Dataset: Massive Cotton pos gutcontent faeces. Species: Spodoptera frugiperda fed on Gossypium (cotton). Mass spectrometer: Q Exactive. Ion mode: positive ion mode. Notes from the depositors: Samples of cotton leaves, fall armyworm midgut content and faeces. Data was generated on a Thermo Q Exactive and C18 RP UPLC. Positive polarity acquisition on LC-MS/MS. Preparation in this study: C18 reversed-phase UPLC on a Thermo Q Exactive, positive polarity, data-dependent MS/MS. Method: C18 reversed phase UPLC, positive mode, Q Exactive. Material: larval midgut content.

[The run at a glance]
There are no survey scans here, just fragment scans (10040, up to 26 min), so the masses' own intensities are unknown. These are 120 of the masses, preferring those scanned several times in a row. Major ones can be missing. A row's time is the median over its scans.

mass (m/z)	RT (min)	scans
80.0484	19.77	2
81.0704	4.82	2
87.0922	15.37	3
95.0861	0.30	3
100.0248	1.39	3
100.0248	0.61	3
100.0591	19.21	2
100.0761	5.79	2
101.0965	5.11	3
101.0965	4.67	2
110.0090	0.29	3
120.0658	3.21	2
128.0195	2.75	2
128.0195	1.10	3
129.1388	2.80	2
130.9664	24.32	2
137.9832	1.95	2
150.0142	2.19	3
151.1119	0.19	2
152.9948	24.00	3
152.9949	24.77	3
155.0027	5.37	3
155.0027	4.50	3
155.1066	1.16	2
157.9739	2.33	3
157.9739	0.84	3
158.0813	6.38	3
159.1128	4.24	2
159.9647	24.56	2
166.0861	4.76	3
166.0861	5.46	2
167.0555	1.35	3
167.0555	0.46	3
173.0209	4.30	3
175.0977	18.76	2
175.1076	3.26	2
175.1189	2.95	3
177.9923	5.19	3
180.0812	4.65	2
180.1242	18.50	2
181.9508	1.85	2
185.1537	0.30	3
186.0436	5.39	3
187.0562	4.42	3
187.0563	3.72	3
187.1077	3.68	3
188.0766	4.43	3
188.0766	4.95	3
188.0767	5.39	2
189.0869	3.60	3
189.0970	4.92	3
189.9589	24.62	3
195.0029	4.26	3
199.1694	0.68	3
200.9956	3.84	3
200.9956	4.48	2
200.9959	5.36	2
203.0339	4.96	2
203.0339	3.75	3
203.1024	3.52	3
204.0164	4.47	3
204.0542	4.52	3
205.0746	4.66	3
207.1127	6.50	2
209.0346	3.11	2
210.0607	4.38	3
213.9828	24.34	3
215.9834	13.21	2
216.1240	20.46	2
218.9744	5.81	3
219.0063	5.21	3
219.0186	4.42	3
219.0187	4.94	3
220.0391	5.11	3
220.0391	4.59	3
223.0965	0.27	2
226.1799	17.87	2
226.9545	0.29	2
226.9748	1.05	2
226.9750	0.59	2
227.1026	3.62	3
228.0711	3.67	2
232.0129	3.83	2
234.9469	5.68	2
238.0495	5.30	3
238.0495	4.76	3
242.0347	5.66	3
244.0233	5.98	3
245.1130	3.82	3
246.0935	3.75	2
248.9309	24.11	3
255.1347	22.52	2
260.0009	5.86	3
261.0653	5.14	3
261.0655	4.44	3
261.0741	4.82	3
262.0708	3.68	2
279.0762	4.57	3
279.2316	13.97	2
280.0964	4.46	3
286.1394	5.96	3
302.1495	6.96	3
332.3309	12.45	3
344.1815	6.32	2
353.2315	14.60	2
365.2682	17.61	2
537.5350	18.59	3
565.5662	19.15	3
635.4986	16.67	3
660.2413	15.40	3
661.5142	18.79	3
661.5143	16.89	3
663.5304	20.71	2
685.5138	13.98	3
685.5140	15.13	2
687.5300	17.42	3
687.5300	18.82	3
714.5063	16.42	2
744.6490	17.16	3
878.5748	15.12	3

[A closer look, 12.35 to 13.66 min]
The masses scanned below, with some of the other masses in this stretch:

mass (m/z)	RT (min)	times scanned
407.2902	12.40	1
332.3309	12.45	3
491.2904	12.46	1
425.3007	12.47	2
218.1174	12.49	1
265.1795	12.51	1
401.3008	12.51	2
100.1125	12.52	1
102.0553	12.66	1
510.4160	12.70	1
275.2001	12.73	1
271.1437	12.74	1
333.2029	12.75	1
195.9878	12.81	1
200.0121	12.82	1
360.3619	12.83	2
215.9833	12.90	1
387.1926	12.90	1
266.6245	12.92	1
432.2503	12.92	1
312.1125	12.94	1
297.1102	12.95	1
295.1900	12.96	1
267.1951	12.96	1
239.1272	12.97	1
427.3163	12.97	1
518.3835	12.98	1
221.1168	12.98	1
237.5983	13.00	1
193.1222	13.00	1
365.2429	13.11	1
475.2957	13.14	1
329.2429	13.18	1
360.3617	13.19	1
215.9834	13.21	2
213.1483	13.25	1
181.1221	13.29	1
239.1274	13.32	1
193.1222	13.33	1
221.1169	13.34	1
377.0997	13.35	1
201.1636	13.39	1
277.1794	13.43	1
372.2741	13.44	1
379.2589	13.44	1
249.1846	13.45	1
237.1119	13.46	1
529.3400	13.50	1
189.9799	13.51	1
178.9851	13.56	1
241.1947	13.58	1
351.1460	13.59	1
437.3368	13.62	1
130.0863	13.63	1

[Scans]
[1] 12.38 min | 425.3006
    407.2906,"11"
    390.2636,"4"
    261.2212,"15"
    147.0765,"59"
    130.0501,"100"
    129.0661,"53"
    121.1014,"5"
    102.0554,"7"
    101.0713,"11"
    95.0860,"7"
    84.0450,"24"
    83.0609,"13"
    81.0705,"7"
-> Likely formula C23H40N2O5 ([M+H]+, ion C23H41N2O5+).
Assigned peaks:
  407.2906: C23H39N2O4+ (H2O lost)
  390.2636: C23H36NO4+ (H2O + NH3 lost)
  261.2212: C18H29O+
  147.0765: C5H11N2O3+
  130.0501: C5H8NO3+
  129.0661: C5H9N2O2+
  121.1014: C9H13+
  102.0554: C4H8NO2+
  101.0713: C4H9N2O+
  95.0860: C7H11+
  84.0450: C4H6NO+
  83.0609: C4H7N2+
  81.0705: C6H9+

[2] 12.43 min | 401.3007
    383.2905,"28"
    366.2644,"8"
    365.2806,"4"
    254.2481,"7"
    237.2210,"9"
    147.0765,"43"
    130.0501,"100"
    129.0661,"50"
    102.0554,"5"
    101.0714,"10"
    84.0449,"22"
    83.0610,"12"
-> Likely formula C21H40N2O5 ([M+H]+, ion C21H41N2O5+).
Candidates for C21H40N2O5 [M+H]+, with the chance of each:
  9% CCCCCCCCC(O)CCCCCCC(=O)NC(CCC(N)=O)C(=O)O (in silico)
  7% 3-hydroxyhexadecanoyl glutamine, CCCCCCCCCCCCCC(O)CC(=O)NC(CCC(N)=O)C(=O)O (in silico)
  5% NC(=O)CCC(NC(=O)CCCCCCCCCCCCCCCO)C(=O)O (in silico)
  79% none of these
Assigned peaks:
  383.2905: C21H39N2O4+ (H2O lost)
  366.2644: C21H36NO4+ (H2O + NH3 lost)
  365.2806: C21H37N2O3+ (2 H2O lost)
  254.2481: C16H32NO+
  237.2210: C16H29O+
  147.0765: C5H11N2O3+
  130.0501: C5H8NO3+
  129.0661: C5H9N2O2+
  102.0554: C4H8NO2+
  101.0714: C4H9N2O+
  84.0449: C4H6NO+
  83.0610: C4H7N2+

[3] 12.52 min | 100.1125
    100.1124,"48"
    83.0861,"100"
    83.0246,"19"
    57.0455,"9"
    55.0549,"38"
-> Ion formula C6H14N+; adduct and structure open.
Assigned peaks:
  100.1124: C6H14N+ (precursor)
  83.0861: C6H11+ (NH3 lost)
  55.0549: C4H7+ (C2H7N lost)

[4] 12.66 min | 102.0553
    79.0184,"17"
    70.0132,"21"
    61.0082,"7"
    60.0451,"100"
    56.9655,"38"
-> Ion formula C4H8NO2+; adduct and structure open.
Assigned peaks:
  60.0451: C2H6NO+ (C2H2O lost)

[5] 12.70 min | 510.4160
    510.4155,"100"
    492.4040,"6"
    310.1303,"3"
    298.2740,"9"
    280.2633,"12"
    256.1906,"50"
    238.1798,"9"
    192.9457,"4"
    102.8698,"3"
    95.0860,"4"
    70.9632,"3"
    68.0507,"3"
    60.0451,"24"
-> Ion formula C30H56NO5+; adduct and structure open.
Assigned peaks:
  510.4155: C30H56NO5+ (precursor)
  298.2740: C18H36NO2+
  280.2633: C18H34NO+
  256.1906: C14H26NO3+
  238.1798: C14H24NO2+
  95.0860: C7H11+
  60.0451: C2H6NO+

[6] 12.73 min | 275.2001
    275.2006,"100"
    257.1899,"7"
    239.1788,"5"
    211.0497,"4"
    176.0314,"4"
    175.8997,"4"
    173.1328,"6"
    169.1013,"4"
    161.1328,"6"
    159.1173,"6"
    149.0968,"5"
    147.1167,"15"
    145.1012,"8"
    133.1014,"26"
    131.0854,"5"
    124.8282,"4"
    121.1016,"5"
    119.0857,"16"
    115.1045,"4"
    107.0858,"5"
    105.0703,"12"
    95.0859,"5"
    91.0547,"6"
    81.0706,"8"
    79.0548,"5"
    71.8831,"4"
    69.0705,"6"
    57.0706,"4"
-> Ion formula C18H27O2+; adduct and structure open.
Assigned peaks:
  275.2006: C18H27O2+ (precursor)
  257.1899: C18H25O+ (H2O lost)
  173.1328: C13H17+
  161.1328: C12H17+
  159.1173: C12H15+
  149.0968: C10H13O+
  147.1167: C11H15+
  145.1012: C11H13+
  133.1014: C10H13+
  131.0854: C10H11+
  121.1016: C9H13+
  119.0857: C9H11+
  107.0858: C8H11+
  105.0703: C8H9+
  95.0859: C7H11+
  91.0547: C7H7+
  81.0706: C6H9+
  79.0548: C6H7+
  69.0705: C5H9+
  57.0706: C4H9+

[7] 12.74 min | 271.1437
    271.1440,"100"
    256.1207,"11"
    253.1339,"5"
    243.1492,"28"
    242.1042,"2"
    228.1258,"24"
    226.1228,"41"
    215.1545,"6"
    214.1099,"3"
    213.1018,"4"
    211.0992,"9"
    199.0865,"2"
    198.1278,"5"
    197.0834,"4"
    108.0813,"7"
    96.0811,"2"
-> Likely formula C16H18N2O2 ([M+H]+, ion C16H19N2O2+).
Assigned peaks:
  271.1440: C16H19N2O2+ (precursor)
  256.1207: C15H16N2O2+•
  253.1339: C16H17N2O+ (H2O lost)
  243.1492: C15H19N2O+ (CO lost)
  228.1258: C14H16N2O+•
  226.1228: C15H16NO+ (CH3NO lost)
  215.1545: C14H19N2+ (C2O2 lost)
  211.0992: C14H13NO+•
  199.0865: C12H11N2O+ (C4H8O lost)
  198.1278: C14H16N+ (C2H3NO2 lost)
  197.0834: C13H11NO+•
  108.0813: C7H10N+
  96.0811: C6H10N+

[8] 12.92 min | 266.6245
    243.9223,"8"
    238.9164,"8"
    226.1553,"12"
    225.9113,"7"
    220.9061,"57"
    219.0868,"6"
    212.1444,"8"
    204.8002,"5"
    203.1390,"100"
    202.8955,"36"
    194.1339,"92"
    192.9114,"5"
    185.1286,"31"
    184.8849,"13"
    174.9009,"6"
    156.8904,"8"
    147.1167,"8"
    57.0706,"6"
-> Fragments with one fitting formula: 57.0706 C4H9+.

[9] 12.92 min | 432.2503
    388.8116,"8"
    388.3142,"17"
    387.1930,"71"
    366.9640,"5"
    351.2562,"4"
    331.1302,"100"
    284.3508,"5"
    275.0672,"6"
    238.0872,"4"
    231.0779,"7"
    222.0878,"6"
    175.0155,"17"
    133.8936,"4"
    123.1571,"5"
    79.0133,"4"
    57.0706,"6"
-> Precursor loses C2H7N to 387.1930. Fragments with one fitting formula: 57.0706 C4H9+.

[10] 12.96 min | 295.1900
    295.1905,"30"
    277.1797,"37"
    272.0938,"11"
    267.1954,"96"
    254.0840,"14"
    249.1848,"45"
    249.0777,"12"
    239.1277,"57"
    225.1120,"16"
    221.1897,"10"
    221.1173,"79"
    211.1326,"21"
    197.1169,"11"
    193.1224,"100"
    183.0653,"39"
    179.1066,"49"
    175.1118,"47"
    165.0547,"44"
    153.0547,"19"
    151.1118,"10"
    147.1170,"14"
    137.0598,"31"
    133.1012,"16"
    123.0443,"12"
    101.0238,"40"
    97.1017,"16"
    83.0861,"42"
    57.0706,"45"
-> Ion formula C17H27O4+; adduct and structure open.
Assigned peaks:
  295.1905: C17H27O4+ (precursor)
  277.1797: C17H25O3+ (H2O lost)
  267.1954: C16H27O3+ (CO lost)
  249.1848: C16H25O2+ (CH2O2 lost)
  239.1277: C13H19O4+ (C4H8 lost)
  225.1120: C12H17O4+ (C5H10 lost)
  221.1897: C15H25O+ (C2H2O3 lost)
  221.1173: C13H17O3+ (C4H10O lost)
  211.1326: C12H19O3+ (C5H8O lost)
  197.1169: C11H17O3+ (C6H10O lost)
  193.1224: C12H17O2+
  183.0653: C9H11O4+
  179.1066: C11H15O2+
  175.1118: C12H15O+
  165.0547: C9H9O3+
  153.0547: C8H9O3+
  151.1118: C10H15O+
  147.1170: C11H15+
  137.0598: C8H9O2+
  133.1012: C10H13+
  123.0443: C7H7O2+
  101.0238: C4H5O3+
  97.1017: C7H13+
  83.0861: C6H11+
  57.0706: C4H9+

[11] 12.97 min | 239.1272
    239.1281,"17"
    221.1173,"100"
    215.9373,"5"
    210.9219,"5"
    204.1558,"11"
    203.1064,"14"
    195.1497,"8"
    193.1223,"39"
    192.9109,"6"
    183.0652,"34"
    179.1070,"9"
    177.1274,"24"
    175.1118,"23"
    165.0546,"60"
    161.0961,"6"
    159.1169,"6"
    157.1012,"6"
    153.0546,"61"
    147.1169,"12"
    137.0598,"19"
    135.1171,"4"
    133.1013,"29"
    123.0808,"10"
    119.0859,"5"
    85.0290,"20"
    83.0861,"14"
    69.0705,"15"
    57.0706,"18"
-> Ion formula C13H19O4+; adduct and structure open.
Assigned peaks:
  239.1281: C13H19O4+ (precursor)
  221.1173: C13H17O3+ (H2O lost)
  203.1064: C13H15O2+ (2 H2O lost)
  193.1223: C12H17O2+ (CH2O2 lost)
  183.0652: C9H11O4+ (C4H8 lost)
  179.1070: C11H15O2+ (C2H4O2 lost)
  177.1274: C12H17O+ (CH2O3 lost)
  175.1118: C12H15O+ (CH2O2 + H2O lost)
  165.0546: C9H9O3+ (C4H10O lost)
  161.0961: C11H13O+ (C2H6O3 lost)
  159.1169: C12H15+ (CH4O4 lost)
  157.1012: C12H13+
  153.0546: C8H9O3+ (C5H10O lost)
  147.1169: C11H15+ (C2H4O4 lost)
  137.0598: C8H9O2+
  135.1171: C10H15+
  133.1013: C10H13+
  123.0808: C8H11O+
  119.0859: C9H11+
  85.0290: C4H5O2+
  83.0861: C6H11+
  69.0705: C5H9+
  57.0706: C4H9+

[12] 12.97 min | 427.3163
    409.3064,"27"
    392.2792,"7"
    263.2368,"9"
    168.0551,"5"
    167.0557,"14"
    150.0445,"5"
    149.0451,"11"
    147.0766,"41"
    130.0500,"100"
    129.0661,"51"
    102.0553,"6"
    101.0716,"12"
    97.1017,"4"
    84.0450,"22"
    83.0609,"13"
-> Likely formula C23H42N2O5 ([M+H]+, ion C23H43N2O5+).
Assigned peaks:
  409.3064: C23H41N2O4+ (H2O lost)
  392.2792: C23H38NO4+ (H2O + NH3 lost)
  263.2368: C18H31O+
  149.0451: C5H9O5+
  147.0766: C5H11N2O3+
  130.0500: C5H8NO3+
  129.0661: C5H9N2O2+
  102.0553: C4H8NO2+
  101.0716: C4H9N2O+
  97.1017: C7H13+
  84.0450: C4H6NO+
  83.0609: C4H7N2+

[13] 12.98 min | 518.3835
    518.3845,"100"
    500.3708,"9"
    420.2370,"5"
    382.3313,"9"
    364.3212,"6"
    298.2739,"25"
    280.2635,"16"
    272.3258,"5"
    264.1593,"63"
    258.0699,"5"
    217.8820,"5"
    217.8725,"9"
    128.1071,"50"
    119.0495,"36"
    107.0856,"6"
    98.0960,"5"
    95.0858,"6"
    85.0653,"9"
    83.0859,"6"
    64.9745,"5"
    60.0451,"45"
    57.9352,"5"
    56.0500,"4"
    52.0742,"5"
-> Level 4: C31H52NO5+.
Assigned peaks:
  518.3845: C31H52NO5+ (precursor)
  382.3313: C23H44NO3+
  364.3212: C23H42NO2+
  298.2739: C18H36NO2+
  280.2635: C18H34NO+
  264.1593: C15H22NO3+
  128.1071: C7H14NO+
  119.0495: C8H7O+
  107.0856: C8H11+
  98.0960: C6H12N+
  95.0858: C7H11+
  85.0653: C5H9O+
  83.0859: C6H11+
  60.0451: C2H6NO+
  56.0500: C3H6N+

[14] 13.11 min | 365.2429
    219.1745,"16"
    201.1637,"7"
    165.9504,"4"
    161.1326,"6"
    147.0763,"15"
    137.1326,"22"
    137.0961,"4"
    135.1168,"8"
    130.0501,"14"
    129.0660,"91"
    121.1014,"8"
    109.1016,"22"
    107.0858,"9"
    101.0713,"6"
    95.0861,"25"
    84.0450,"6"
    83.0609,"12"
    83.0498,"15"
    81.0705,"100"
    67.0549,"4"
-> Likely formula C20H32N2O4 ([M+H]+, ion C20H33N2O4+).
Assigned peaks:
  219.1745: C15H23O+
  201.1637: C15H21+
  161.1326: C12H17+
  147.0763: C5H11N2O3+
  137.1326: C10H17+
  137.0961: C9H13O+
  135.1168: C10H15+
  130.0501: C5H8NO3+
  129.0660: C5H9N2O2+
  121.1014: C9H13+
  109.1016: C8H13+
  107.0858: C8H11+
  101.0713: C4H9N2O+
  95.0861: C7H11+
  84.0450: C4H6NO+
  83.0609: C4H7N2+
  83.0498: C5H7O+
  81.0705: C6H9+
  67.0549: C5H7+

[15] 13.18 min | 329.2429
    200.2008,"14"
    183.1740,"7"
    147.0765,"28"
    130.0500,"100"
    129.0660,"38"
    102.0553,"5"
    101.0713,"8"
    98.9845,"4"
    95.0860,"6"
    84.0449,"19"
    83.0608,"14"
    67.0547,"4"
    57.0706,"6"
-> [M+H]+ of C17H32N2O4; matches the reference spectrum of CCCCCCCCCCCC(=O)NC(CCC(N)=O)C(=O)O. Chain, branch and double-bond positions are not determined.
Assigned peaks:
  200.2008: C12H26NO+
  183.1740: C12H23O+
  147.0765: C5H11N2O3+
  130.0500: C5H8NO3+
  129.0660: C5H9N2O2+
  102.0553: C4H8NO2+
  101.0713: C4H9N2O+
  95.0860: C7H11+
  84.0449: C4H6NO+
  83.0608: C4H7N2+
  67.0547: C5H7+
  57.0706: C4H9+

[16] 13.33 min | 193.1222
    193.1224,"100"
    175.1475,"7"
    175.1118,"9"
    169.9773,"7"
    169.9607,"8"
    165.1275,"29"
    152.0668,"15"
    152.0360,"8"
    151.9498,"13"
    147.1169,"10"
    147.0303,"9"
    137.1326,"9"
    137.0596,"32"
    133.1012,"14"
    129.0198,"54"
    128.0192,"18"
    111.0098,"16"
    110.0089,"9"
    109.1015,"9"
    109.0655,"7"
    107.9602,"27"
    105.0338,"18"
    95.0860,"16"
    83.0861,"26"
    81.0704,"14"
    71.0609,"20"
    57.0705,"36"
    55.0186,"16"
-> Ion formula C12H17O2+; adduct and structure open.
Assigned peaks:
  193.1224: C12H17O2+ (precursor)
  175.1118: C12H15O+ (H2O lost)
  165.1275: C11H17O+ (CO lost)
  147.1169: C11H15+ (CH2O2 lost)
  137.1326: C10H17+ (C2O2 lost)
  137.0596: C8H9O2+ (C4H8 lost)
  133.1012: C10H13+ (C2H4O2 lost)
  109.1015: C8H13+ (C4H4O2 lost)
  109.0655: C7H9O+ (C5H8O lost)
  105.0338: C7H5O+ (C5H12O lost)
  95.0860: C7H11+ (C5H6O2 lost)
  83.0861: C6H11+
  81.0704: C6H9+
  57.0705: C4H9+
  55.0186: C3H3O+

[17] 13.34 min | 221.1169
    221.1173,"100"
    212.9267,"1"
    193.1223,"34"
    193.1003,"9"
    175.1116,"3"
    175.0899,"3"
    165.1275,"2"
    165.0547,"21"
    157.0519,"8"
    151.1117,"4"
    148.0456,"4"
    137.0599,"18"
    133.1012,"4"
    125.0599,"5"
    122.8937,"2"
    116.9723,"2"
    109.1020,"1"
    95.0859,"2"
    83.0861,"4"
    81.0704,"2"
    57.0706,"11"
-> Ion formula C13H17O3+; adduct and structure open.
Assigned peaks:
  221.1173: C13H17O3+ (precursor)
  193.1223: C12H17O2+ (CO lost)
  175.1116: C12H15O+ (CH2O2 lost)
  165.1275: C11H17O+ (C2O2 lost)
  165.0547: C9H9O3+ (C4H8 lost)
  151.1117: C10H15O+ (C3H2O2 lost)
  137.0599: C8H9O2+ (C5H8O lost)
  133.1012: C10H13+ (C3H4O3 lost)
  125.0599: C7H9O2+ (C6H8O lost)
  109.1020: C8H13+
  95.0859: C7H11+
  83.0861: C6H11+
  81.0704: C6H9+
  57.0706: C4H9+

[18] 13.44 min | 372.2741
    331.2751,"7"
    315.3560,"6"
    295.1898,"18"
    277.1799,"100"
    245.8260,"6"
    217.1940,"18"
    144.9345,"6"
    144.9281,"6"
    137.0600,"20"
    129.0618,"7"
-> Formula candidates: C20H38NO5+, score 0.30.

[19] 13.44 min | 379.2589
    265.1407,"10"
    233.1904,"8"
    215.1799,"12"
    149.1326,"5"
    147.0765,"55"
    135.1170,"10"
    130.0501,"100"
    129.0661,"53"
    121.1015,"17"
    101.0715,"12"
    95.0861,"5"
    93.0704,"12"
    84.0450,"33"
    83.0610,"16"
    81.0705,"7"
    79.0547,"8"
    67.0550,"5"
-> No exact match. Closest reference: FA 20:3 amide of glutamine ([M+H]+ 435.3217), shifted by -56.0626 (-C4H8). 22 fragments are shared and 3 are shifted. That gives C21H34N2O4 ([M+H]+). Reads as C4H8 fewer (shorter chain).
Assigned peaks:
  233.1904: C16H25O+
  215.1799: C16H23+
  149.1326: C11H17+
  147.0765: C5H11N2O3+
  135.1170: C10H15+
  130.0501: C5H8NO3+
  129.0661: C5H9N2O2+
  121.1015: C9H13+
  101.0715: C4H9N2O+
  95.0861: C7H11+
  93.0704: C7H9+
  84.0450: C4H6NO+
  83.0610: C4H7N2+
  81.0705: C6H9+
  79.0547: C6H7+
  67.0550: C5H7+

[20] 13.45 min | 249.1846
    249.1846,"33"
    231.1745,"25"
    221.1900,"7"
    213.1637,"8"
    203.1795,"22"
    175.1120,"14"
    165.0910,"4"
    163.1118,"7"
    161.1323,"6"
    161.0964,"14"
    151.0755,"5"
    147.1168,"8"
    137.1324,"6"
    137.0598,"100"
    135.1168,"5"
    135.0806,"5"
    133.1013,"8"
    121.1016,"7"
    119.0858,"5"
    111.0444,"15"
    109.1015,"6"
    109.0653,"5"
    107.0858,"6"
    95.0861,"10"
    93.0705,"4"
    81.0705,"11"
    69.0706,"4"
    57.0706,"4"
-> Ion formula C16H25O2+; adduct and structure open.
Assigned peaks:
  249.1846: C16H25O2+ (precursor)
  231.1745: C16H23O+ (H2O lost)
  221.1900: C15H25O+ (CO lost)
  213.1637: C16H21+ (2 H2O lost)
  203.1795: C15H23+ (CH2O2 lost)
  175.1120: C12H15O+ (C4H10O lost)
  165.0910: C10H13O2+ (C6H12 lost)
  163.1118: C11H15O+ (C5H10O lost)
  161.1323: C12H17+ (C4H8O2 lost)
  161.0964: C11H13O+ (C5H12O lost)
  151.0755: C9H11O2+ (C7H14 lost)
  147.1168: C11H15+
  137.1324: C10H17+
  137.0598: C8H9O2+
  135.1168: C10H15+
  135.0806: C9H11O+
  133.1013: C10H13+
  121.1016: C9H13+
  119.0858: C9H11+
  111.0444: C6H7O2+
  109.1015: C8H13+
  109.0653: C7H9O+
  107.0858: C8H11+
  95.0861: C7H11+
  93.0705: C7H9+
  81.0705: C6H9+
  69.0706: C5H9+
  57.0706: C4H9+

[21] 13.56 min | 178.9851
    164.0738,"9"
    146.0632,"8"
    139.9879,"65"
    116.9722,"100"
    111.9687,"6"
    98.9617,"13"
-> Likely inorganic or metal-containing ion.

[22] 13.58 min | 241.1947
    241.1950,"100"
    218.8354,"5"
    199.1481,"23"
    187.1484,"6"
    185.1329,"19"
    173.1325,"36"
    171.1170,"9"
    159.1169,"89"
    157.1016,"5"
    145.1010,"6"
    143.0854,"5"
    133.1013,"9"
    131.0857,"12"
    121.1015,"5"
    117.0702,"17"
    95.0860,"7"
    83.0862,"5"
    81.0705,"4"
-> Ion formula C18H25+; adduct and structure open.
Candidates, with the chance of each:
  45% CC(C)c1ccc2c(c1)CCC1C(O)CCCC21C as [M+H-H2O]+
  3% CC(C)c1ccc2c(c1)C=CC1CCCCC21C as [M+H]+
  52% none of these
Assigned peaks:
  241.1950: C18H25+ (precursor)
  199.1481: C15H19+ (C3H6 lost)
  187.1484: C14H19+ (C4H6 lost)
  185.1329: C14H17+ (C4H8 lost)
  173.1325: C13H17+ (C5H8 lost)
  171.1170: C13H15+ (C5H10 lost)
  159.1169: C12H15+ (C6H10 lost)
  157.1016: C12H13+ (C6H12 lost)
  145.1010: C11H13+ (C7H12 lost)
  143.0854: C11H11+ (C7H14 lost)
  133.1013: C10H13+
  131.0857: C10H11+
  121.1015: C9H13+
  117.0702: C9H9+
  95.0860: C7H11+
  83.0862: C6H11+
  81.0705: C6H9+

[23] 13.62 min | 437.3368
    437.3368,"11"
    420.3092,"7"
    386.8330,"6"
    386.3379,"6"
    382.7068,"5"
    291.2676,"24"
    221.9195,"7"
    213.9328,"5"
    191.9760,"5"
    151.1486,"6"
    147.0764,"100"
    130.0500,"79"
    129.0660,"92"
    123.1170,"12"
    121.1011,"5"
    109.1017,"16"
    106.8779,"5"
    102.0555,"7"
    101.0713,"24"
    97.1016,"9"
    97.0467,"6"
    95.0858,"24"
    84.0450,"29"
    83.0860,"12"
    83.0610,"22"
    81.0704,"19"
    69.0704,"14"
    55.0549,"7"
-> Likely formula C25H44N2O4 ([M+H]+, ion C25H45N2O4+). Class: Carboxylic acids and derivatives.
Assigned peaks:
  437.3368: C25H45N2O4+ (precursor)
  151.1486: C11H19+
  147.0764: C5H11N2O3+
  130.0500: C5H8NO3+
  129.0660: C5H9N2O2+
  123.1170: C9H15+
  121.1011: C9H13+
  109.1017: C8H13+
  102.0555: C4H8NO2+
  101.0713: C4H9N2O+
  97.1016: C7H13+
  95.0858: C7H11+
  84.0450: C4H6NO+
  83.0860: C6H11+
  83.0610: C4H7N2+
  81.0704: C6H9+
  69.0704: C5H9+
  55.0549: C4H7+

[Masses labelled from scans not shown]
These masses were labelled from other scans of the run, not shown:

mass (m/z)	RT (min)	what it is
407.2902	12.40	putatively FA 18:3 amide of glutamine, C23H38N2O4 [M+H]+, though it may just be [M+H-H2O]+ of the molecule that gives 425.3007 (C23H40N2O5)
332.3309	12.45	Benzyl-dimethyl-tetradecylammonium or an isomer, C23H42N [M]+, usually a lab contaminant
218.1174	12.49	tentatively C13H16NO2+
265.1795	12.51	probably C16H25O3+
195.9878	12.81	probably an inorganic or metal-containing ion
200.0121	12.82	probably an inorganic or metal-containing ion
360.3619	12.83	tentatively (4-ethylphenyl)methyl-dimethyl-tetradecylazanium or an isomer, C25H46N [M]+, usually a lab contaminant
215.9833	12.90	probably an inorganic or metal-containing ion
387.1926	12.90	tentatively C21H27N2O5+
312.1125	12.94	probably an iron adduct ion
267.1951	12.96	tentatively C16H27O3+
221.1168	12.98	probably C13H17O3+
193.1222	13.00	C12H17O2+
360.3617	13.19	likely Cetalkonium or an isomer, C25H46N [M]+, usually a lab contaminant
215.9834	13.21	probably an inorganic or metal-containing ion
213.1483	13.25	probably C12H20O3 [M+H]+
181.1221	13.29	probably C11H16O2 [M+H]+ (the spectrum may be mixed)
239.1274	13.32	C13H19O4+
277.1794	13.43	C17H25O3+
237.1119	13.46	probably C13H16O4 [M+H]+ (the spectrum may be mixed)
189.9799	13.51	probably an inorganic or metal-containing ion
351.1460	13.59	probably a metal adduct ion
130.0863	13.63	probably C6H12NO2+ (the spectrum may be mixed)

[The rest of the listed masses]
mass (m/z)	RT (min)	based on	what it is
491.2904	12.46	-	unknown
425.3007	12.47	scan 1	probably C23H40N2O5 [M+H]+
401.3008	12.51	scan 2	probably C21H40N2O5 [M+H]+
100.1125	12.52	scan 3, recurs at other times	C6H14N+ (perhaps background, or a peak's tail)
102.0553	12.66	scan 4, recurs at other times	C4H8NO2+ (perhaps background, or a peak's tail)
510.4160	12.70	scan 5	C30H56NO5+
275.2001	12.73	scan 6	C18H27O2+
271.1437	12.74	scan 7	probably C16H18N2O2 [M+H]+
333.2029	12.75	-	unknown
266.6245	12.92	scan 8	unknown
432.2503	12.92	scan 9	unknown
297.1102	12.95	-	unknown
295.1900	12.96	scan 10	C17H27O4+
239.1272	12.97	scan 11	C13H19O4+
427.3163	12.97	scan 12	probably C23H42N2O5 [M+H]+
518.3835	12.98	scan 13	C31H52NO5+
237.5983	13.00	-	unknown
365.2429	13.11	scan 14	probably C20H32N2O4 [M+H]+
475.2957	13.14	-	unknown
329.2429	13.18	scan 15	putatively CCCCCCCCCCCC(=O)NC(CCC(N)=O)C(=O)O or an isomer, C17H32N2O4 [M+H]+
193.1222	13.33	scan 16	C12H17O2+
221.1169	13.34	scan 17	C13H17O3+
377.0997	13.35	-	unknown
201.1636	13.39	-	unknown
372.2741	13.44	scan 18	unknown
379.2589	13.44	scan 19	probably C21H34N2O4 [M+H]+
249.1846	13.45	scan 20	C16H25O2+
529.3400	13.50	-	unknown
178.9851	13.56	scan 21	probably an inorganic or metal-containing ion
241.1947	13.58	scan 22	C18H25+
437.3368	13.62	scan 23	probably C25H44N2O4 [M+H]+